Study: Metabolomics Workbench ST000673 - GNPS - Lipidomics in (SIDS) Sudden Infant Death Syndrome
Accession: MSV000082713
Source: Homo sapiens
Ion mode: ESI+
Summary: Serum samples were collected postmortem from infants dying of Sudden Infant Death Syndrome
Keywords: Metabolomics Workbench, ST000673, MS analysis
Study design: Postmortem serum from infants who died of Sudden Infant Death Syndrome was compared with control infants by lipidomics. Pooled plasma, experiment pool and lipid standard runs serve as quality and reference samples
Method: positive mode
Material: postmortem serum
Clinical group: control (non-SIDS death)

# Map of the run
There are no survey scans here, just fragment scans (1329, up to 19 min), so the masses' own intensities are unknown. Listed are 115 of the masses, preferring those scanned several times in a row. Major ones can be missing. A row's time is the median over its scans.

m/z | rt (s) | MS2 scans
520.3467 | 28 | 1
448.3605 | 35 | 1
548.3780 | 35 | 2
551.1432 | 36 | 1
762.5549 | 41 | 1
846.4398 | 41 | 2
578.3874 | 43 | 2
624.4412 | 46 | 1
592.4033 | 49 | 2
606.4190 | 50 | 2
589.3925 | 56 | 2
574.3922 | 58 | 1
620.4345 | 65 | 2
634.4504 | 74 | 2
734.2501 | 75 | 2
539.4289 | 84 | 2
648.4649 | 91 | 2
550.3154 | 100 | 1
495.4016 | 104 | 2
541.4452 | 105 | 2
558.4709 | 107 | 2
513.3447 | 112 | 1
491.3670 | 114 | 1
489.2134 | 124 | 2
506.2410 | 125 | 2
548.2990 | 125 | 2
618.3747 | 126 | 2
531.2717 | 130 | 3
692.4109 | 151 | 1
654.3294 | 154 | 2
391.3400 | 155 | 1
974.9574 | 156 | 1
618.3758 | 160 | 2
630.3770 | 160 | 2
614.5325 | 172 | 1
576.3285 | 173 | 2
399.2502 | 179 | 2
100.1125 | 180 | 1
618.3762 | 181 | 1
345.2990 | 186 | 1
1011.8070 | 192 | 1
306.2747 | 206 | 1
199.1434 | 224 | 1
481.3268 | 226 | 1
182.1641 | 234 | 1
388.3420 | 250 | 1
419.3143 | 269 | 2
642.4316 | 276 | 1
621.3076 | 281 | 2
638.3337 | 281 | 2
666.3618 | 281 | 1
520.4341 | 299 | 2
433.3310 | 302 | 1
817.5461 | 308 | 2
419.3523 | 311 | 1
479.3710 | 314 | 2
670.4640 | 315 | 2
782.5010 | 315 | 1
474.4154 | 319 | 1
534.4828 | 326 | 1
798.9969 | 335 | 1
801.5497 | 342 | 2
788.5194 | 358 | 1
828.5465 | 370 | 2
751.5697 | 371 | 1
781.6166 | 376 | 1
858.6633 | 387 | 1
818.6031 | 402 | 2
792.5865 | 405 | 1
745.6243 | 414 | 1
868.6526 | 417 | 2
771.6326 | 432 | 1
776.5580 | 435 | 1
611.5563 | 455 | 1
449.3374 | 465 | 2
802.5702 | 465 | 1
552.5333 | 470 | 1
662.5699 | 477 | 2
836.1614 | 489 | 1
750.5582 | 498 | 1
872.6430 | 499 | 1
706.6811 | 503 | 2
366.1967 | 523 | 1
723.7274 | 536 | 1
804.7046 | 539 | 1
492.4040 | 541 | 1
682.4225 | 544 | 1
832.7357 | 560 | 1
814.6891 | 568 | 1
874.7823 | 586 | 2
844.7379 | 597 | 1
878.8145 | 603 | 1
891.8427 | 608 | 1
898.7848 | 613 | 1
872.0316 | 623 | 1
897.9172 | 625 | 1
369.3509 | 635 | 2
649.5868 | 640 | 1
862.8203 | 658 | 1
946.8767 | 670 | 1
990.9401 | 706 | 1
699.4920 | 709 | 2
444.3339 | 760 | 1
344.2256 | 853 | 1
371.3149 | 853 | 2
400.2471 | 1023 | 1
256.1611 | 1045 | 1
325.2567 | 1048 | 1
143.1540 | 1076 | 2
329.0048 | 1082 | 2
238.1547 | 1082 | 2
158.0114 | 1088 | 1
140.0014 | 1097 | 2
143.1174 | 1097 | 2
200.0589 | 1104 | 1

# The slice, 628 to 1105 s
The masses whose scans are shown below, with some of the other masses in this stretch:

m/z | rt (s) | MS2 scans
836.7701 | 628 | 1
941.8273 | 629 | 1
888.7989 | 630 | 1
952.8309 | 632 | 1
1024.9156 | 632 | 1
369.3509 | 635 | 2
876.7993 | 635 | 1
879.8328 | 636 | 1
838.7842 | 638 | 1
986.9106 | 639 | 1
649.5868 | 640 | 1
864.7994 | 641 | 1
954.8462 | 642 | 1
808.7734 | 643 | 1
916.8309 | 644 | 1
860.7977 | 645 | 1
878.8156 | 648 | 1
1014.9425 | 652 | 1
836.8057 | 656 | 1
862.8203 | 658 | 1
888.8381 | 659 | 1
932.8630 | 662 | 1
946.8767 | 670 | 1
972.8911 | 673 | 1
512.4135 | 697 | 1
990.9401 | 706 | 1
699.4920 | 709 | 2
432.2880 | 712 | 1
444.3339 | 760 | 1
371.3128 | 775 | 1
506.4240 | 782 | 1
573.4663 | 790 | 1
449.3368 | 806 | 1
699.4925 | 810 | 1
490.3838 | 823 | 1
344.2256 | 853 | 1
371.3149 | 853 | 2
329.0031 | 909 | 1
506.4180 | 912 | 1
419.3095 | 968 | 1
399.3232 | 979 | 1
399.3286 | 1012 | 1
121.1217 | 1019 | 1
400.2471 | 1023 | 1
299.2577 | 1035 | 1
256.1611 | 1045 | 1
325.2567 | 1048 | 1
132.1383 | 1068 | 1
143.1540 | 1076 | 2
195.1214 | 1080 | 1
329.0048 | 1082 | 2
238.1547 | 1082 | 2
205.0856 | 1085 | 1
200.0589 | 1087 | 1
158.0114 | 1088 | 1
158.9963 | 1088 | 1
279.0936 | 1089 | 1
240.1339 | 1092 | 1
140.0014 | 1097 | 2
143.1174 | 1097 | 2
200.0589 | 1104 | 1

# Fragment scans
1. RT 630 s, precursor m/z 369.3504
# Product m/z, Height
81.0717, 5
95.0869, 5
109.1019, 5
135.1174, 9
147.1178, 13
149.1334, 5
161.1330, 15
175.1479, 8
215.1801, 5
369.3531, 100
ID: Ion formula C27H45+; adduct and structure open.
Peak assignments:
- 109.1019 C8H13+
- 135.1174 C10H15+
- 161.1330 C12H17+
- 175.1479 C13H19+ (C14H26 lost)
- 215.1801 C16H23+ (C11H22 lost)
- 369.3531 C27H45+ (precursor)

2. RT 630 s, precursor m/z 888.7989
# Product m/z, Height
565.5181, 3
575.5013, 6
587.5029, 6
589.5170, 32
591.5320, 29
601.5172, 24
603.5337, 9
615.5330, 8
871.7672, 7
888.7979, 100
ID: Level 3: TG 53:3 | C56H102O6 | [M+NH4]+.
Peak assignments:
- 565.5181 C36H69O4+
- 575.5013 C37H67O4+
- 587.5029 C38H67O4+
- 589.5170 C38H69O4+
- 591.5320 C38H71O4+
- 601.5172 C39H69O4+
- 603.5337 C39H71O4+
- 615.5330 C40H71O4+
- 888.7979 C56H106NO6+ (precursor)

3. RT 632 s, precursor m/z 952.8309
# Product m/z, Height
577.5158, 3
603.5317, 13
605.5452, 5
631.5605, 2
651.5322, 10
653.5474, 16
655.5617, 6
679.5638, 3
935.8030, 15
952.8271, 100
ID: triacylglycerol; TG 58:6; C61H106O6; [M+NH4]+.
Peak assignments:
- 577.5158 C37H69O4+
- 603.5317 C39H71O4+
- 651.5322 C43H71O4+
- 653.5474 C43H73O4+
- 679.5638 C45H75O4+
- 935.8030 C61H107O6+ (NH3 lost)
- 952.8271 C61H110NO6+ (precursor)

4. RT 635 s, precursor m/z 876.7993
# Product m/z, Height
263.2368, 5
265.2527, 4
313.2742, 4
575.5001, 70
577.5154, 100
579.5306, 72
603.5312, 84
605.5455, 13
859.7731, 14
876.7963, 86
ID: Lipid: TG 52:2 (C55H102O6, [M+NH4]+).
Peak assignments:
- 263.2368 C18H31O+
- 265.2527 C18H33O+
- 313.2742 C19H37O3+
- 575.5001 C37H67O4+
- 577.5154 C37H69O4+
- 603.5312 C39H71O4+
- 859.7731 C55H103O6+ (NH3 lost)
- 876.7963 C55H106NO6+ (precursor)

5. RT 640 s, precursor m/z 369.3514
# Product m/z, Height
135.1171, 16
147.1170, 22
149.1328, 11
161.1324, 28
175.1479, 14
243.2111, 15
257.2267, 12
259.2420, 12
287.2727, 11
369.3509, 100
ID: Ion formula C27H45+; adduct and structure open.
Peak assignments:
- 135.1171 C10H15+
- 147.1170 C11H15+
- 149.1328 C11H17+
- 161.1324 C12H17+
- 175.1479 C13H19+ (C14H26 lost)
- 243.2111 C18H27+ (C9H18 lost)
- 257.2267 C19H29+ (C8H16 lost)
- 259.2420 C19H31+ (C8H14 lost)
- 287.2727 C21H35+ (C6H10 lost)
- 369.3509 C27H45+ (precursor)

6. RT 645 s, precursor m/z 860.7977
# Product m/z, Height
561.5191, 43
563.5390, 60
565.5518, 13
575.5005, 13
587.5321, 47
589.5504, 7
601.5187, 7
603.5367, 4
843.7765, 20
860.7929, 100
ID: Ion formula probably C55H104NO5+. The selected precursor is its M+2 isotope peak.

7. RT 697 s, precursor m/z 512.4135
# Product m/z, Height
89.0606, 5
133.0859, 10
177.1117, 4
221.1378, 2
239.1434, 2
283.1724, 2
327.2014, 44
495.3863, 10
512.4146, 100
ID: Ion C26H58NO8+, likely [M+NH4]+ of C26H54O8; structure open.
Ranked candidates for C26H54O8 [M+NH4]+:
- Dodecylheptaglycol, CCCCCCCCCCCCOCCOCCOCCOCCOCCOCCOCCO, p=14%
- CCCCCCCCCCC(C)OCCOCCOCCOCCOCCOCCOCCO (in silico), p=7%
- CCCCCCCC(CCCC)OCCOCCOCCOCCOCCOCCOCCO, p=6%
- other, p=73%
Peak assignments:
- 89.0606 C4H9O2+
- 133.0859 C6H13O3+
- 177.1117 C8H17O4+
- 221.1378 C10H21O5+
- 327.2014 C14H31O8+ (C12H27N lost)
- 495.3863 C26H55O8+ (NH3 lost)
- 512.4146 C26H58NO8+ (precursor)

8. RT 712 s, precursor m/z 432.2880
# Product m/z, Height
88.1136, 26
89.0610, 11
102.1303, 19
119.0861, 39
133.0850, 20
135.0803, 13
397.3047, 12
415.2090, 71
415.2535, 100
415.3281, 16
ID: Low-mass fragments fit 135.0803 C9H11O+, 119.0861 C9H11+. No confident formula. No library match.

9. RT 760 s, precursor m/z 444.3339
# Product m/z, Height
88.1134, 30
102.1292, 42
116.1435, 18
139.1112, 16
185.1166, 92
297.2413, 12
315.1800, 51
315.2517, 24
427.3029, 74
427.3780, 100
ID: Low-mass fragments fit 116.1435 C7H18N+. No confident formula. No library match.

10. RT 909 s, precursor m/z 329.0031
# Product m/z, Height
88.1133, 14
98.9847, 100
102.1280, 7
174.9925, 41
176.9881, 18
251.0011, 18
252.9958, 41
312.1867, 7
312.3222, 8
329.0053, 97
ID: Low-mass fragments fit 102.1280 C6H16N+. No confident formula. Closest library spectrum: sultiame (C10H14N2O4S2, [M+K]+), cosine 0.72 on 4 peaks; too weak to name it.

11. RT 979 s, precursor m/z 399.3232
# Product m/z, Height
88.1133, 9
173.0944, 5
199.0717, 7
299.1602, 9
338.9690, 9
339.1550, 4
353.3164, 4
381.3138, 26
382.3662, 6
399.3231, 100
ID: Ion formula probably C27H43O2+.

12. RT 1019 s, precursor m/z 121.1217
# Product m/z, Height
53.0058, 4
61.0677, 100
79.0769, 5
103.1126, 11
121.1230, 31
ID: Ion formula probably C6H17O2+. Much of the strong signal is not assigned to this ion.

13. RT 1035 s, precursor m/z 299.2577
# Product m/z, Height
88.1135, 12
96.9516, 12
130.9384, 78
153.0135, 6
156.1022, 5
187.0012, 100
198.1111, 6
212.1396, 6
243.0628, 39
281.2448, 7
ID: Ion formula probably C18H35O3+. This spectrum alone may not be enough to confirm it. Much of the strong signal is not assigned to this ion.

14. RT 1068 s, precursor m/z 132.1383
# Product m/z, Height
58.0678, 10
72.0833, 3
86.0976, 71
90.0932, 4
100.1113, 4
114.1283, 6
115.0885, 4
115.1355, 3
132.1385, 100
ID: Ion formula C7H18NO+; adduct and structure open. This scan alone may not settle the call.

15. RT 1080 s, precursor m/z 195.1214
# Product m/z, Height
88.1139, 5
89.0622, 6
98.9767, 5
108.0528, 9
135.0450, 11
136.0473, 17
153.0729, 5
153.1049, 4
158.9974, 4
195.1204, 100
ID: Ion formula probably C11H16NO2+. The selected precursor is its M+1 isotope peak.

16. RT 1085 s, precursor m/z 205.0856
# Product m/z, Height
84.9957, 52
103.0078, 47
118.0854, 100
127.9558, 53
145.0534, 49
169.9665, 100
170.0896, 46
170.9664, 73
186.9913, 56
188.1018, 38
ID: No confident formula. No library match.

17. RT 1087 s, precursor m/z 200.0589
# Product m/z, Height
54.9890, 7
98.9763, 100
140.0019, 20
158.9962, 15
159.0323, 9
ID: Probably not a sample metabolite as such: calcium adduct ion, CaC7H14NO3+.

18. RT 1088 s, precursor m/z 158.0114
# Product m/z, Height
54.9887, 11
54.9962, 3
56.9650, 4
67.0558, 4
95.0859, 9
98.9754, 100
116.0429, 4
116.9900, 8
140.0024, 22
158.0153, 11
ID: Reads as inorganic or metal-containing ion.

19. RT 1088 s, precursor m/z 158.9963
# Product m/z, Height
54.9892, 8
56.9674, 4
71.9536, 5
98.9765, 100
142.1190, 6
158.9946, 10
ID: Reads as inorganic or metal-containing ion.

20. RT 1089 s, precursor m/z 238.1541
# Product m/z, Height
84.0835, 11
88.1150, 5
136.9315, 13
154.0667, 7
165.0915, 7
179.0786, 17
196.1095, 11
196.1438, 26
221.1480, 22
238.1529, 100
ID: Neutral losses: C2H2O to 196.1438. Low-mass fragments fit 165.0915 C10H13O2+. No confident formula. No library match.

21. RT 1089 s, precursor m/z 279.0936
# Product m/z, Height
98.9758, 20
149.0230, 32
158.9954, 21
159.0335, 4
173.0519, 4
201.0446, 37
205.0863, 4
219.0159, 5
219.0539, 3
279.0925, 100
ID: Ion formula C18H16OP+; adduct and structure open.

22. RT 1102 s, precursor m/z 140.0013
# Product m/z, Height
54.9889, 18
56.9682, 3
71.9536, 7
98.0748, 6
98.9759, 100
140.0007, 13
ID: Reads as inorganic or metal-containing ion.

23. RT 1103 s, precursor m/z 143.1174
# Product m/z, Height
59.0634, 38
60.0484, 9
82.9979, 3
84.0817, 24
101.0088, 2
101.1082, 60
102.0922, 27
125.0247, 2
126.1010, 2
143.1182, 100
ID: Ion formula probably C7H15N2O+. This ion alone may not settle the call.
Peak assignments:
- 101.1082 C5H13N2+ (C2H2O lost)
- 102.0922 C5H12NO+ (C2H3N lost)
- 143.1182 C7H15N2O+ (precursor)

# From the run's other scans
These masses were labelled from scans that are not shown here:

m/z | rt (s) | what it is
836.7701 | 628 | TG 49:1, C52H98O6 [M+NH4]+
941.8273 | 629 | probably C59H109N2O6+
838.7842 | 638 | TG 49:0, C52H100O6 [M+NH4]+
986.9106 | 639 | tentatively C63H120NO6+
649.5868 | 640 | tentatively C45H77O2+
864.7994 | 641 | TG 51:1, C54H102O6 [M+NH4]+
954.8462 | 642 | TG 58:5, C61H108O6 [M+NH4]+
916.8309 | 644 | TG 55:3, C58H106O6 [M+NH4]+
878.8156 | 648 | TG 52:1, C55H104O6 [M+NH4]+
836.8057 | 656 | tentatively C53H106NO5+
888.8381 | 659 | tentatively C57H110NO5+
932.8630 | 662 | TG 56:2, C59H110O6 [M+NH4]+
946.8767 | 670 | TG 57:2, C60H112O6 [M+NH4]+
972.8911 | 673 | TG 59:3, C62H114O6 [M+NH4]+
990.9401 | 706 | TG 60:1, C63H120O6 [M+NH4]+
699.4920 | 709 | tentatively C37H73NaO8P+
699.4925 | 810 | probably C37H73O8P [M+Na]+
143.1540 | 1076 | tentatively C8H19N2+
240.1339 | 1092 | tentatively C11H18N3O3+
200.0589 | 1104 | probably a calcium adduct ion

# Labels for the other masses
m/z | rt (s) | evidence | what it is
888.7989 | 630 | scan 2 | TG 53:3, C56H102O6 [M+NH4]+
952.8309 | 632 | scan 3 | TG 58:6, C61H106O6 [M+NH4]+
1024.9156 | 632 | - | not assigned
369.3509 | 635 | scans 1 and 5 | C27H45+
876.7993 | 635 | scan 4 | TG 52:2, C55H102O6 [M+NH4]+
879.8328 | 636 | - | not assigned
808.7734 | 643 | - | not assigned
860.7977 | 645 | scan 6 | perhaps an isotope peak of C55H104NO5+
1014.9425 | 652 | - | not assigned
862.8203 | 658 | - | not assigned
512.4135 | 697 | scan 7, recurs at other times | probably C26H54O8 [M+NH4]+ (perhaps background, or a peak's tail)
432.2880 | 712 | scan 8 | not assigned
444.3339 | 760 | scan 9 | not assigned
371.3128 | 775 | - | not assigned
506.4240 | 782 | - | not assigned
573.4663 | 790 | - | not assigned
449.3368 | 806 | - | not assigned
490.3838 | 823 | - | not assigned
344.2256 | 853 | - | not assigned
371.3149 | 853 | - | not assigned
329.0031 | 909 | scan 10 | not assigned
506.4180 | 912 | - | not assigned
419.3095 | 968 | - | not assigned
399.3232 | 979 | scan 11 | tentatively C27H43O2+
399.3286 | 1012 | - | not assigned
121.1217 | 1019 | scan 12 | tentatively C6H17O2+ (the spectrum may be mixed)
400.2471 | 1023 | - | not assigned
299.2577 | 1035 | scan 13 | tentatively C18H35O3+ (the spectrum may be mixed)
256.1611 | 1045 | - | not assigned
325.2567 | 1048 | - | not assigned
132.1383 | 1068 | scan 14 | probably C7H18NO+
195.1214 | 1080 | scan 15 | perhaps an isotope peak of C11H16NO2+
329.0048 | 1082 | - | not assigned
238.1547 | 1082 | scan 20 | not assigned
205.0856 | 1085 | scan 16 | not assigned
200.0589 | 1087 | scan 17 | probably a calcium adduct ion
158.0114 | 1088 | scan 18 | probably an inorganic or metal-containing ion
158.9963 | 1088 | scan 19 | probably an inorganic or metal-containing ion
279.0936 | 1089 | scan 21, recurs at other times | probably C18H16OP+ (perhaps background, or a peak's tail)
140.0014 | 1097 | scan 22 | probably an inorganic or metal-containing ion
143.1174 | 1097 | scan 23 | tentatively C7H15N2O+